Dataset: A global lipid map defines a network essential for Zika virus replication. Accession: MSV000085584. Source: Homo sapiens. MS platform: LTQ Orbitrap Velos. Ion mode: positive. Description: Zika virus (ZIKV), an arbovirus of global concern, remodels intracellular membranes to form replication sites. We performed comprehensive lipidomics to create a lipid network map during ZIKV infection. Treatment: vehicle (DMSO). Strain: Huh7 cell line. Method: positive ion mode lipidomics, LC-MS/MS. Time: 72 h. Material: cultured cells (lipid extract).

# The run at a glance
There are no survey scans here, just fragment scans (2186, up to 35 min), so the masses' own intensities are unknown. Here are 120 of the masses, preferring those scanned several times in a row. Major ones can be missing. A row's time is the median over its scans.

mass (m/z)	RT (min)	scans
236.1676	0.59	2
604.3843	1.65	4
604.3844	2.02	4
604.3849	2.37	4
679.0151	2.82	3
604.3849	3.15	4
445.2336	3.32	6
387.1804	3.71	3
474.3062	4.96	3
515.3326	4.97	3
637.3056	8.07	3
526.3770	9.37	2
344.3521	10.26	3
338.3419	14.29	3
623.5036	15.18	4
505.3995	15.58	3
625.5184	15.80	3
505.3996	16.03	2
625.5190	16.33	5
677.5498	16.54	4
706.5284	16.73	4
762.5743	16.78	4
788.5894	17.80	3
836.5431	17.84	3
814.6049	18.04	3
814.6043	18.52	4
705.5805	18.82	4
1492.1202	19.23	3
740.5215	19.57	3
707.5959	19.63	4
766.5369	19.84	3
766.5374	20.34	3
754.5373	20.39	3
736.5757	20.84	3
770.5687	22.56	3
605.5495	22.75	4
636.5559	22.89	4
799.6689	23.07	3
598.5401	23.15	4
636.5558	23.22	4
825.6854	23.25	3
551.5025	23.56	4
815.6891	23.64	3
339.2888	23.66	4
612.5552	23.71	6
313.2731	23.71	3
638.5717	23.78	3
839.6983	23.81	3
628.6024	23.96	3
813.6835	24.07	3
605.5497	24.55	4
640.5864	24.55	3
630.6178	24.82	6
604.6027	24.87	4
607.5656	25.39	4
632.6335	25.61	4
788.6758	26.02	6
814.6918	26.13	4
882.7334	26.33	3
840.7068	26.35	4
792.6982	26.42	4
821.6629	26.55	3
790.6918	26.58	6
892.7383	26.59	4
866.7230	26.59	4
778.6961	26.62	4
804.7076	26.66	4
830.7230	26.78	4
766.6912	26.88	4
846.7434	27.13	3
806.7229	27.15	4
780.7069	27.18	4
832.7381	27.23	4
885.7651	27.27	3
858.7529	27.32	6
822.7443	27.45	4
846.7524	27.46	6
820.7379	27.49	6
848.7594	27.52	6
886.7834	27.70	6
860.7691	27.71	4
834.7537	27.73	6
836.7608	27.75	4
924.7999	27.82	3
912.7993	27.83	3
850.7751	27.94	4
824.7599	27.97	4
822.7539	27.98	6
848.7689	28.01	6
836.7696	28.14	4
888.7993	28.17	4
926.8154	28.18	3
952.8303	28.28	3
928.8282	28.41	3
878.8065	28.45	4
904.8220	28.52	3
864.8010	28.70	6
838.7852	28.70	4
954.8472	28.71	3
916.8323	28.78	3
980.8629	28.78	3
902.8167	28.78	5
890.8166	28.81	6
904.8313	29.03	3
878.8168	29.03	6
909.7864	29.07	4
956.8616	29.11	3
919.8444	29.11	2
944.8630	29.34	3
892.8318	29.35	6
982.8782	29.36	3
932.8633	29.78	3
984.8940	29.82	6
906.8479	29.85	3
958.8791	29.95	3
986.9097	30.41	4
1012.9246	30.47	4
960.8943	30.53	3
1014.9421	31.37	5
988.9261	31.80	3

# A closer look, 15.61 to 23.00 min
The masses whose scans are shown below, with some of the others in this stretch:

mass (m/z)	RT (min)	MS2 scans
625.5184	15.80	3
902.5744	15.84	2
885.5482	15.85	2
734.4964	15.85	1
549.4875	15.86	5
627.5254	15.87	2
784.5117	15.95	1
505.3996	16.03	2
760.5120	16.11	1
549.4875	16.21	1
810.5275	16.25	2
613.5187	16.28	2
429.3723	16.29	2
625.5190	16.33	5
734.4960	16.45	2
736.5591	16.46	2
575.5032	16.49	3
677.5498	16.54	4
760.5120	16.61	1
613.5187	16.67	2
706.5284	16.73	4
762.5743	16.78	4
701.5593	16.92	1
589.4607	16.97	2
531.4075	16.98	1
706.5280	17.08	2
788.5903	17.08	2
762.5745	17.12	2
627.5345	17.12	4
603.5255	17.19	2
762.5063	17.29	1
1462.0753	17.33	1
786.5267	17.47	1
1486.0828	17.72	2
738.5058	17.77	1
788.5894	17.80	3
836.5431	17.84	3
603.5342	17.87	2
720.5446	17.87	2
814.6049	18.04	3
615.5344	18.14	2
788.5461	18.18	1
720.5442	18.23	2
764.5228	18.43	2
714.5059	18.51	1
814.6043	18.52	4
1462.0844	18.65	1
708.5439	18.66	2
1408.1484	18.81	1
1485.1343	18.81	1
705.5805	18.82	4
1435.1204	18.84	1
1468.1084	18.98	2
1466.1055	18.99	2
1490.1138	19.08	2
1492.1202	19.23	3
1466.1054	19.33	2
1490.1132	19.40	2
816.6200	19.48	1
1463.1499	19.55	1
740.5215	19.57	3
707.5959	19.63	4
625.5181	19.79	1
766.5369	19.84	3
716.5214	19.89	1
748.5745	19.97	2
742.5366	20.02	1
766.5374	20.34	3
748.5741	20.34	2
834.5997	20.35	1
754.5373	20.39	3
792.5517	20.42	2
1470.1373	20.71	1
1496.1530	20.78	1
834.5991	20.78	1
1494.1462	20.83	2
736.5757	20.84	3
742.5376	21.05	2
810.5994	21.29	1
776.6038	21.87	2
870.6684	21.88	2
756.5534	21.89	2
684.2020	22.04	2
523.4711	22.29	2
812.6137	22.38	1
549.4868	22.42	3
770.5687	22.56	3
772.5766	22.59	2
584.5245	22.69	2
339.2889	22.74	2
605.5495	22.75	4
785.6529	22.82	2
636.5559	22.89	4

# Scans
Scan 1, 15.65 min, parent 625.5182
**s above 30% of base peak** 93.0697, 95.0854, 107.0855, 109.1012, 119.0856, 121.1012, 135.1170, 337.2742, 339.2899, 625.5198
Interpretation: C41H69O4+; most likely C41H70O5 as [M+H-H2O]+. No structure assigned. (p = 0.98). Class: Glycerolipids.
Peak assignments: 93.0697: C7H9+ | 95.0854: C7H11+ | 107.0855: C8H11+ | 109.1012: C8H13+ | 119.0856: C9H11+ | 121.1012: C9H13+ | 135.1170: C10H15+ | 337.2742: C21H37O3+ | 339.2899: C21H39O3+ | 625.5198: C41H69O4+ (precursor)

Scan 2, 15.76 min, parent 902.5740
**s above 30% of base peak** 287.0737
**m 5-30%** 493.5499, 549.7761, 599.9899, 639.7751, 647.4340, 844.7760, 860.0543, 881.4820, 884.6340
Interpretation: Composition C47H85NO13P+; not identified further. Another ion of the same compound would help confirm this. (p = 0.95)

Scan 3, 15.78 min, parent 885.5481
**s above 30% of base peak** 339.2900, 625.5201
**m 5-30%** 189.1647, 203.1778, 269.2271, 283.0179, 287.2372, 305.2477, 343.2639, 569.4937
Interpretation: C47H82O13P+; most likely C47H81O13P as [M+H]+. No structure assigned. (p = 0.96). Class: Glycerophospholipids.
Peak assignments: 189.1647: C14H21+ | 269.2271: C20H29+ | 287.2372: C20H31O+ | 305.2477: C20H33O2+ | 339.2900: C21H39O3+ | 343.2639: C23H35O2+ | 569.4937: C38H65O3+

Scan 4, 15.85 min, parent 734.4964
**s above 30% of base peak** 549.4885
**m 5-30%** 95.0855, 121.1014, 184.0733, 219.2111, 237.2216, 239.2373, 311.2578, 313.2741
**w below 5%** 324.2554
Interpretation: PS 32:1, C38H72NO10P, [M+H]+; phosphatidylserine by its class-specific fragments.
Peak assignments: 95.0855: C7H11+ | 121.1014: C9H13+ | 219.2111: C16H27+ | 237.2216: C16H29O+ | 239.2373: C16H31O+ | 311.2578: C19H35O3+ | 313.2741: C19H37O3+ | 549.4885: C35H65O4+

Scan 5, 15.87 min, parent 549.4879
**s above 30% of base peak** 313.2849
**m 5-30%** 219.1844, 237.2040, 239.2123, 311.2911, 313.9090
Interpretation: Composition C35H65O4+; not identified further. This scan alone may not settle the call. Some main peaks are unassigned, so the spectrum may be mixed.

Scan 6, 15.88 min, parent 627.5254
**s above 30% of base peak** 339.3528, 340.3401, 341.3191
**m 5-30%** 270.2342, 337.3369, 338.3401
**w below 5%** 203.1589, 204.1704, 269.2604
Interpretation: Best ion formula, uncertain: C41H69O4+. The selected precursor is its M+2 isotope peak.

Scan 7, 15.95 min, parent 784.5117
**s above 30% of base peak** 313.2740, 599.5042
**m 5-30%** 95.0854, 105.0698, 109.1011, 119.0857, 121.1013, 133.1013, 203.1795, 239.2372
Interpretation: Lipid: PS 36:4 (C42H74NO10P, [M+H]+).
Peak assignments: 95.0854: C7H11+ | 105.0698: C8H9+ | 109.1011: C8H13+ | 119.0857: C9H11+ | 121.1013: C9H13+ | 133.1013: C10H13+ | 203.1795: C15H23+ | 239.2372: C16H31O+ | 313.2740: C19H37O3+ | 599.5042: C39H67O4+

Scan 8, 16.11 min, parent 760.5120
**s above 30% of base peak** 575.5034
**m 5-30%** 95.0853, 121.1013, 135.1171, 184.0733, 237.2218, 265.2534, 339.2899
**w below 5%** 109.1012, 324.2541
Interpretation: phosphatidylserine; PS 34:2; C40H74NO10P; [M+H]+.
Peak assignments: 95.0853: C7H11+ | 109.1012: C8H13+ | 121.1013: C9H13+ | 135.1171: C10H15+ | 237.2218: C16H29O+ | 265.2534: C18H33O+ | 324.2541: C19H34NO3+ | 339.2899: C21H39O3+ | 575.5034: C37H67O4+

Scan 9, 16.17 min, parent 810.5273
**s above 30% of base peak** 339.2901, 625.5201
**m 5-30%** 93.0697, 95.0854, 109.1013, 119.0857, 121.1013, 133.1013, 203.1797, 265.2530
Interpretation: Level 3: PS 38:5 | C44H76NO10P | [M+H]+.
Peak assignments: 93.0697: C7H9+ | 95.0854: C7H11+ | 109.1013: C8H13+ | 119.0857: C9H11+ | 121.1013: C9H13+ | 133.1013: C10H13+ | 203.1797: C15H23+ | 265.2530: C18H33O+ | 339.2901: C21H39O3+

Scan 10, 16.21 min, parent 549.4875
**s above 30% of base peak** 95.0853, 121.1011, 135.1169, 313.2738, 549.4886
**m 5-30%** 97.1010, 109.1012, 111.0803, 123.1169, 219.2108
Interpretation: Composition C35H65O4+; not identified further. (p = 0.99).
Peak assignments: 95.0853: C7H11+ | 97.1010: C7H13+ | 109.1012: C8H13+ | 111.0803: C7H11O+ | 121.1011: C9H13+ | 123.1169: C9H15+ | 135.1169: C10H15+ | 219.2108: C16H27+ | 313.2738: C19H37O3+ | 549.4886: C35H65O4+ (precursor)

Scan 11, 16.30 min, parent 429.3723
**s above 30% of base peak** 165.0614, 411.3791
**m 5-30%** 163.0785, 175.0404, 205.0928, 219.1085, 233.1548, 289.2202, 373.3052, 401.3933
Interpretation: Composition C29H49O2+; not identified further. This scan alone may not settle the call. Some main peaks are unassigned, so the spectrum may be mixed.

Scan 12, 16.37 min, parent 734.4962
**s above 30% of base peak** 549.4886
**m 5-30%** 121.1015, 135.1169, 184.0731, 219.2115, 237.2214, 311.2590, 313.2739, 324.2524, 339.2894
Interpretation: Lipid: PS 32:1 (C38H72NO10P, [M+H]+).
Peak assignments: 121.1015: C9H13+ | 135.1169: C10H15+ | 219.2115: C16H27+ | 237.2214: C16H29O+ | 311.2590: C19H35O3+ | 313.2739: C19H37O3+ | 324.2524: C19H34NO3+ | 339.2894: C21H39O3+ | 549.4886: C35H65O4+

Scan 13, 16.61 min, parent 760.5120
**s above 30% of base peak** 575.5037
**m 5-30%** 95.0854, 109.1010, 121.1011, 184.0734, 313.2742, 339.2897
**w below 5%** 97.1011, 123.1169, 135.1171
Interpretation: PS 34:2, C40H74NO10P, [M+H]+; phosphatidylserine by its class-specific fragments.
Peak assignments: 95.0854: C7H11+ | 97.1011: C7H13+ | 109.1010: C8H13+ | 121.1011: C9H13+ | 123.1169: C9H15+ | 135.1171: C10H15+ | 313.2742: C19H37O3+ | 339.2897: C21H39O3+ | 575.5037: C37H67O4+

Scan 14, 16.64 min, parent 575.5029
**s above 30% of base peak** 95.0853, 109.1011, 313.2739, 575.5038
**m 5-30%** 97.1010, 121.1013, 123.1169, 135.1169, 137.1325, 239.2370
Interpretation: Composition C37H67O4+; not identified further. (p = 0.99).
Peak assignments: 95.0853: C7H11+ | 97.1010: C7H13+ | 109.1011: C8H13+ | 121.1013: C9H13+ | 123.1169: C9H15+ | 135.1169: C10H15+ | 137.1325: C10H17+ | 239.2370: C16H31O+ | 313.2739: C19H37O3+ | 575.5038: C37H67O4+ (precursor)

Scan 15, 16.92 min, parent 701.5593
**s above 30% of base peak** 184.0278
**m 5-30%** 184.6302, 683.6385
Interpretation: Probably SM 34:2;O2, C39H77N2O6P, as [M+H]+. Another ion of the same compound would help confirm this. (p = 0.83)

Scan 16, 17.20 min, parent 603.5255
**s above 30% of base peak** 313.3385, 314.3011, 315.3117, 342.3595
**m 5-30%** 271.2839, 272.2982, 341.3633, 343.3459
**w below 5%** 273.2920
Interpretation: Best ion formula, uncertain: C39H69O4+. The selected precursor is its M+2 isotope peak.

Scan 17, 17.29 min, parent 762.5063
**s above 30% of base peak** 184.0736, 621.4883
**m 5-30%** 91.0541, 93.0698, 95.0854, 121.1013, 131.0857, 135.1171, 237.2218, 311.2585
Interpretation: Composition C43H73NO8P+; not identified further. (p = 1.00).
Peak assignments: 91.0541: C7H7+ | 93.0698: C7H9+ | 95.0854: C7H11+ | 121.1013: C9H13+ | 131.0857: C10H11+ | 135.1171: C10H15+ | 184.0736: C5H15NO4P+ | 237.2218: C16H29O+ | 311.2585: C19H35O3+ | 621.4883: C41H65O4+

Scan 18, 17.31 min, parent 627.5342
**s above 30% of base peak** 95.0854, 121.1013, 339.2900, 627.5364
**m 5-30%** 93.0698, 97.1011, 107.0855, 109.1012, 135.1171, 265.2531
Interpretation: C41H71O4+; most likely C41H72O5 as [M+H-H2O]+. No structure assigned. (p = 0.95).
Peak assignments: 93.0698: C7H9+ | 95.0854: C7H11+ | 97.1011: C7H13+ | 107.0855: C8H11+ | 109.1012: C8H13+ | 121.1013: C9H13+ | 135.1171: C10H15+ | 265.2531: C18H33O+ | 339.2900: C21H39O3+ | 627.5364: C41H71O4+ (precursor)

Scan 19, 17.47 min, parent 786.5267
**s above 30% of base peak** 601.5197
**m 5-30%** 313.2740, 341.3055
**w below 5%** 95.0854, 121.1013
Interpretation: Fragments are those of a phosphatidylserine. Mass fits PS 36:3, C42H76NO10P, as [M+H]+.
Peak assignments: 313.2740: C19H37O3+ | 341.3055: C21H41O3+ | 601.5197: C39H69O4+

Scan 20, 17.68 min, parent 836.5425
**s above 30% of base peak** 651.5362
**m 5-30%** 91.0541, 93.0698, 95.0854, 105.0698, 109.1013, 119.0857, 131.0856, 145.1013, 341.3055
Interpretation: Level 3: PS 40:6 | C46H78NO10P | [M+H]+.
Peak assignments: 91.0541: C7H7+ | 93.0698: C7H9+ | 95.0854: C7H11+ | 105.0698: C8H9+ | 109.1013: C8H13+ | 119.0857: C9H11+ | 131.0856: C10H11+ | 145.1013: C11H13+ | 341.3055: C21H41O3+ | 651.5362: C43H71O4+

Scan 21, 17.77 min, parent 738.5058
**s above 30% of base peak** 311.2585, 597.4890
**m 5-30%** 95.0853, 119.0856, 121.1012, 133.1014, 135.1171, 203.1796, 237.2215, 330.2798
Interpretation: Composition C41H73NO8P+; not identified further. (p = 1.00).
Peak assignments: 95.0853: C7H11+ | 119.0856: C9H11+ | 121.1012: C9H13+ | 133.1014: C10H13+ | 135.1171: C10H15+ | 203.1796: C15H23+ | 237.2215: C16H29O+ | 311.2585: C19H35O3+ | 330.2798: C22H36NO+ | 597.4890: C39H65O4+

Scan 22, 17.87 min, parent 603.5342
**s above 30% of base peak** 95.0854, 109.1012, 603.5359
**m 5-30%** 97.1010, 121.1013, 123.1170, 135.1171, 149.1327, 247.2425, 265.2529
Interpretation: C39H71O4+; most likely C39H72O5 as [M+H-H2O]+. No structure assigned. (p = 0.96).
Peak assignments: 95.0854: C7H11+ | 97.1010: C7H13+ | 109.1012: C8H13+ | 121.1013: C9H13+ | 123.1170: C9H15+ | 135.1171: C10H15+ | 149.1327: C11H17+ | 247.2425: C18H31+ | 265.2529: C18H33O+ | 603.5359: C39H71O4+ (precursor)

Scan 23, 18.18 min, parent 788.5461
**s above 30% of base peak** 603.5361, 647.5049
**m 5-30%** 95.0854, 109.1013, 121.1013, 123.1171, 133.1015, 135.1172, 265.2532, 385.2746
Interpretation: Level 3: PS 36:2 | C42H78NO10P | [M+H]+.
Peak assignments: 95.0854: C7H11+ | 109.1013: C8H13+ | 121.1013: C9H13+ | 123.1171: C9H15+ | 133.1015: C10H13+ | 135.1172: C10H15+ | 265.2532: C18H33O+ | 385.2746: C25H37O3+ | 603.5361: C39H71O4+ | 647.5049: C39H70NO4P+•

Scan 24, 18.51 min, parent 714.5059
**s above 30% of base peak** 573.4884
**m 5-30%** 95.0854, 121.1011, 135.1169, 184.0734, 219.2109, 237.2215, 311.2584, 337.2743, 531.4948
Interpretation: Composition C39H73NO8P+; not identified further. (p = 1.00).
Peak assignments: 95.0854: C7H11+ | 121.1011: C9H13+ | 135.1169: C10H15+ | 184.0734: C5H15NO4P+ | 219.2109: C16H27+ | 237.2215: C16H29O+ | 311.2584: C19H35O3+ | 337.2743: C21H37O3+ | 573.4884: C37H65O4+

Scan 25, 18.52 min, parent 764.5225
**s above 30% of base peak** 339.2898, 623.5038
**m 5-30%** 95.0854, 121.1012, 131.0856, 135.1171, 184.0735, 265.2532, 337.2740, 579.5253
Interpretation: Composition C43H75NO8P+; not identified further. (p = 1.00). Class: Glycerophospholipids.
Peak assignments: 95.0854: C7H11+ | 121.1012: C9H13+ | 131.0856: C10H11+ | 135.1171: C10H15+ | 184.0735: C5H15NO4P+ | 265.2532: C18H33O+ | 337.2740: C21H37O3+ | 339.2898: C21H39O3+ | 623.5038: C41H67O4+

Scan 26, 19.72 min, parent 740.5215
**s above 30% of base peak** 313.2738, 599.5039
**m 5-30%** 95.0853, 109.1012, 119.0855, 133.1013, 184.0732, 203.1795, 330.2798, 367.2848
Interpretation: Composition C41H75NO8P+; not identified further. (p = 1.00).
Peak assignments: 95.0853: C7H11+ | 109.1012: C8H13+ | 119.0855: C9H11+ | 133.1013: C10H13+ | 184.0732: C5H15NO4P+ | 203.1795: C15H23+ | 313.2738: C19H37O3+ | 330.2798: C22H36NO+ | 367.2848: C22H39O4+ | 599.5039: C39H67O4+

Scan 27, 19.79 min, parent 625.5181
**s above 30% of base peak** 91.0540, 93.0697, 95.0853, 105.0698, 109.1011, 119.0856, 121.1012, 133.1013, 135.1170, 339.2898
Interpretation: Composition C41H69O4+; not identified further. (p = 0.98).
Peak assignments: 91.0540: C7H7+ | 93.0697: C7H9+ | 95.0853: C7H11+ | 105.0698: C8H9+ | 109.1011: C8H13+ | 119.0856: C9H11+ | 121.1012: C9H13+ | 133.1013: C10H13+ | 135.1170: C10H15+ | 339.2898: C21H39O3+

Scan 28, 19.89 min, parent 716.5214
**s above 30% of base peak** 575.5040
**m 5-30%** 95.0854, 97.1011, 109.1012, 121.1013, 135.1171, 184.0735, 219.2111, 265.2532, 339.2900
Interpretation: Composition C39H75NO8P+; not identified further. (p = 1.00).
Peak assignments: 95.0854: C7H11+ | 97.1011: C7H13+ | 109.1012: C8H13+ | 121.1013: C9H13+ | 135.1171: C10H15+ | 184.0735: C5H15NO4P+ | 219.2111: C16H27+ | 265.2532: C18H33O+ | 339.2900: C21H39O3+ | 575.5040: C37H67O4+

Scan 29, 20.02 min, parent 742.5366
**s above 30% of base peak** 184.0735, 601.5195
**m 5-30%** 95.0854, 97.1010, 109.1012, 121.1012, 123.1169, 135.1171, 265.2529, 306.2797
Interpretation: Composition C41H77NO8P+; not identified further. (p = 1.00).
Peak assignments: 95.0854: C7H11+ | 97.1010: C7H13+ | 109.1012: C8H13+ | 121.1012: C9H13+ | 123.1169: C9H15+ | 135.1171: C10H15+ | 184.0735: C5H15NO4P+ | 265.2529: C18H33O+ | 306.2797: C20H36NO+ | 601.5195: C39H69O4+

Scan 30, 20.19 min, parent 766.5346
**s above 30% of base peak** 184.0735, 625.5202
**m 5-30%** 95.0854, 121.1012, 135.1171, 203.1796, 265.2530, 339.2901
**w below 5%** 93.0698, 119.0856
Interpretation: Composition C43H77NO8P+; not identified further. (p = 1.00).
Peak assignments: 93.0698: C7H9+ | 95.0854: C7H11+ | 119.0856: C9H11+ | 121.1012: C9H13+ | 135.1171: C10H15+ | 184.0735: C5H15NO4P+ | 203.1796: C15H23+ | 265.2530: C18H33O+ | 339.2901: C21H39O3+ | 625.5202: C41H69O4+

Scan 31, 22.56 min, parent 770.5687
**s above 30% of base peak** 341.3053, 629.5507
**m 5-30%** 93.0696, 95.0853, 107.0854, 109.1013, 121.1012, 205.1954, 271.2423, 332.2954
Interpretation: Level 3: PE 38:3 | C43H80NO8P | [M+H]+.
Peak assignments: 93.0696: C7H9+ | 95.0853: C7H11+ | 107.0854: C8H11+ | 109.1013: C8H13+ | 121.1012: C9H13+ | 205.1954: C15H25+ | 271.2423: C20H31+ | 332.2954: C22H38NO+ | 341.3053: C21H41O3+ | 629.5507: C41H73O4+

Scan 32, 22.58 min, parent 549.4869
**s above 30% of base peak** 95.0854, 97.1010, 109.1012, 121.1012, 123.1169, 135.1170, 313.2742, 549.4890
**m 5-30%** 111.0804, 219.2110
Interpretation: Composition C35H65O4+; not identified further. (p = 0.99).
Peak assignments: 95.0854: C7H11+ | 97.1010: C7H13+ | 109.1012: C8H13+ | 111.0804: C7H11O+ | 121.1012: C9H13+ | 123.1169: C9H15+ | 135.1170: C10H15+ | 219.2110: C16H27+ | 313.2742: C19H37O3+ | 549.4890: C35H65O4+ (precursor)

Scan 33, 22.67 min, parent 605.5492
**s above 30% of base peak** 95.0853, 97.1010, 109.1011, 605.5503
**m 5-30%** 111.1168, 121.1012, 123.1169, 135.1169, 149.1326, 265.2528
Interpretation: C39H73O4+; most likely C39H74O5 as [M+H-H2O]+. No structure assigned. (p = 0.95).
Peak assignments: 95.0853: C7H11+ | 97.1010: C7H13+ | 109.1011: C8H13+ | 111.1168: C8H15+ | 121.1012: C9H13+ | 123.1169: C9H15+ | 135.1169: C10H15+ | 149.1326: C11H17+ | 265.2528: C18H33O+ | 605.5503: C39H73O4+ (precursor)

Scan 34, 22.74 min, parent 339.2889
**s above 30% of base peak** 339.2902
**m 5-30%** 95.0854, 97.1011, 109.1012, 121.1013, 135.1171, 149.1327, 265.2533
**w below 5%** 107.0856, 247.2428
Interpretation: Composition C21H39O3+; not identified further. (p = 1.00).
Peak assignments: 95.0854: C7H11+ | 97.1011: C7H13+ | 107.0856: C8H11+ | 109.1012: C8H13+ | 121.1013: C9H13+ | 135.1171: C10H15+ | 149.1327: C11H17+ | 247.2428: C18H31+ | 265.2533: C18H33O+ | 339.2902: C21H39O3+ (precursor)

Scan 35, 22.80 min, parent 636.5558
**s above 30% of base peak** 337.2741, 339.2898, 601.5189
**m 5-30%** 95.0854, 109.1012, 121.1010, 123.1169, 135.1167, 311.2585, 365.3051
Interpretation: DG 18:1_18:2, C39H70O5, [M+NH4]+; diacylglycerol by its class-specific fragments.
Peak assignments: 95.0854: C7H11+ | 109.1012: C8H13+ | 121.1010: C9H13+ | 123.1169: C9H15+ | 135.1167: C10H15+ | 311.2585: C19H35O3+ | 337.2741: C21H37O3+ | 339.2898: C21H39O3+ | 365.3051: C23H41O3+ | 601.5189: C39H69O4+

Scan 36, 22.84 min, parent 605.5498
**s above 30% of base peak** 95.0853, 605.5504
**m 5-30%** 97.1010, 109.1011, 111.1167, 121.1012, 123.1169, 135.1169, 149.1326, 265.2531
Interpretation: C39H73O4+; most likely C39H74O5 as [M+H-H2O]+. No structure assigned. (p = 0.94).
Peak assignments: 95.0853: C7H11+ | 97.1010: C7H13+ | 109.1011: C8H13+ | 111.1167: C8H15+ | 121.1012: C9H13+ | 123.1169: C9H15+ | 135.1169: C10H15+ | 149.1326: C11H17+ | 265.2531: C18H33O+ | 605.5504: C39H73O4+ (precursor)

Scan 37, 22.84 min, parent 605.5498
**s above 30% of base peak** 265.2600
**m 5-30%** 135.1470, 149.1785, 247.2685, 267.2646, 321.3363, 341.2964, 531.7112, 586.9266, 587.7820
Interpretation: Composition C39H73O4+; not identified further. This scan alone may not settle the call.

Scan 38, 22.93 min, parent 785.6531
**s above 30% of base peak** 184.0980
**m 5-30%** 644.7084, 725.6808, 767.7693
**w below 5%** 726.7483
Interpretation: Best ion formula, uncertain: C45H90N2O6P+. (p = 0.63)

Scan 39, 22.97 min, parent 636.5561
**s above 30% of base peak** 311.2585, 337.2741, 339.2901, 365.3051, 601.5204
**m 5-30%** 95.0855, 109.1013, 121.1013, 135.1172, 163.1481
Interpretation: diacylglycerol; DG 36:3; C39H70O5; [M+NH4]+.
Peak assignments: 95.0855: C7H11+ | 109.1013: C8H13+ | 121.1013: C9H13+ | 135.1172: C10H15+ | 163.1481: C12H19+ | 311.2585: C19H35O3+ | 337.2741: C21H37O3+ | 339.2901: C21H39O3+ | 365.3051: C23H41O3+ | 601.5204: C39H69O4+

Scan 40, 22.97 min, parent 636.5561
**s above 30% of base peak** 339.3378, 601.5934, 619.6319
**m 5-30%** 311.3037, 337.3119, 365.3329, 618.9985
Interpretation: Composition C39H74NO5+; not identified further. This scan alone may not settle the call. Some main peaks are unassigned, so the spectrum may be mixed.

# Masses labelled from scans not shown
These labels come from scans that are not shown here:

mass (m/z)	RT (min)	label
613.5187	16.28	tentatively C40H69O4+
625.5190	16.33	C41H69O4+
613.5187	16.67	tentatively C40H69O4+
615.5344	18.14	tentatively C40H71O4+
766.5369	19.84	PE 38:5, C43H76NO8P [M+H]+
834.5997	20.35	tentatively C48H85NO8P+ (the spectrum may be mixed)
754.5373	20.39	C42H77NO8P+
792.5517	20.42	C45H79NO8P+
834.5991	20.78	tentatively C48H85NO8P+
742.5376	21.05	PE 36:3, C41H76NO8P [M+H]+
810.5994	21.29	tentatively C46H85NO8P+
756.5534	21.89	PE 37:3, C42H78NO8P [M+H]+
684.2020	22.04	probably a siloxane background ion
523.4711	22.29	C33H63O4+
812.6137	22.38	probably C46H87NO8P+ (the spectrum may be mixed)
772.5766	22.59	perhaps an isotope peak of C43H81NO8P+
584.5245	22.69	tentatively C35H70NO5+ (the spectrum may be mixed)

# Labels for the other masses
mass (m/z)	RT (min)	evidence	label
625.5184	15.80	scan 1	probably C41H70O5 [M+H-H2O]+
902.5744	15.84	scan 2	probably C47H85NO13P+
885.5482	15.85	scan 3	probably C47H81O13P [M+H]+
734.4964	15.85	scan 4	PS 32:1, C38H72NO10P [M+H]+
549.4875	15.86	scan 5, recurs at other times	probably C35H65O4+ (the spectrum may be mixed) (perhaps background, or a peak's tail)
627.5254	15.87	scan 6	perhaps an isotope peak of C41H69O4+
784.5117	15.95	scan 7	PS 36:4, C42H74NO10P [M+H]+
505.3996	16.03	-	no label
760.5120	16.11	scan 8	PS 34:2, C40H74NO10P [M+H]+
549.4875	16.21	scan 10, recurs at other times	C35H65O4+ (perhaps background, or a peak's tail)
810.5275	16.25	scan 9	PS 38:5, C44H76NO10P [M+H]+
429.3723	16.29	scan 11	probably C29H49O2+ (the spectrum may be mixed)
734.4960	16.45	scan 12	PS 32:1, C38H72NO10P [M+H]+
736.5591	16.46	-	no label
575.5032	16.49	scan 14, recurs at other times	C37H67O4+ (perhaps background, or a peak's tail)
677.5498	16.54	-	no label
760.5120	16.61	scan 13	PS 34:2, C40H74NO10P [M+H]+
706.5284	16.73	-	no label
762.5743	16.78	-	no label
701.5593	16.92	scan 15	likely SM 34:2;O2, C39H77N2O6P [M+H]+
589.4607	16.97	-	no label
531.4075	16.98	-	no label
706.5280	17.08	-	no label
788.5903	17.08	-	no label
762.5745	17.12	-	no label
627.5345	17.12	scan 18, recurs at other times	probably C41H72O5 [M+H-H2O]+ (perhaps background, or a peak's tail)
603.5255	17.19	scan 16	perhaps an isotope peak of C39H69O4+
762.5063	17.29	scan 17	C43H73NO8P+
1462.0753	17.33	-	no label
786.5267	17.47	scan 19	PS 36:3, C42H76NO10P [M+H]+
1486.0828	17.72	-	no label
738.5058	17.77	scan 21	C41H73NO8P+
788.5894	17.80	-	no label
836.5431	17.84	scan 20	PS 40:6, C46H78NO10P [M+H]+
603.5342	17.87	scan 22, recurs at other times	probably C39H72O5 [M+H-H2O]+ (perhaps background, or a peak's tail)
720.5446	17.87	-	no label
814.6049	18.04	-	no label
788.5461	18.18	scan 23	PS 36:2, C42H78NO10P [M+H]+
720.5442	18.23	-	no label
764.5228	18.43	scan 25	C43H75NO8P+
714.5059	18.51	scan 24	C39H73NO8P+
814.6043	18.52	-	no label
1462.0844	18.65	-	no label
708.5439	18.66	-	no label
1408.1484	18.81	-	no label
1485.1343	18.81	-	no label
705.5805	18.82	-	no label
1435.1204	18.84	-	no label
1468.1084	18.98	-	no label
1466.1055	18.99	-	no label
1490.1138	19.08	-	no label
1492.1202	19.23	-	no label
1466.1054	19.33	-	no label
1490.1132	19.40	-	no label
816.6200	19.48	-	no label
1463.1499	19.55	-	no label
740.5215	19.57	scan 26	C41H75NO8P+
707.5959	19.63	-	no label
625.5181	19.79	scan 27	C41H69O4+
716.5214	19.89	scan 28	C39H75NO8P+
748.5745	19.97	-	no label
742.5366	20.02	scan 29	C41H77NO8P+
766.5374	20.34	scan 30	C43H77NO8P+
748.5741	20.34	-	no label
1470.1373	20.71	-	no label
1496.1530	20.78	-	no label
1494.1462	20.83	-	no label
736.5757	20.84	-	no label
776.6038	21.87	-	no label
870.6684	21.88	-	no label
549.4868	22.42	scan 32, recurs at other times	C35H65O4+ (perhaps background, or a peak's tail)
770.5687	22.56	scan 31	PE 38:3, C43H80NO8P [M+H]+
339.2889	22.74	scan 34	C21H39O3+
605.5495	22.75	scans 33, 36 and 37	probably C39H74O5 [M+H-H2O]+
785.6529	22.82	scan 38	tentatively C45H90N2O6P+
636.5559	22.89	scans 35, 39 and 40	DG 18:1_18:2, C39H70O5 [M+NH4]+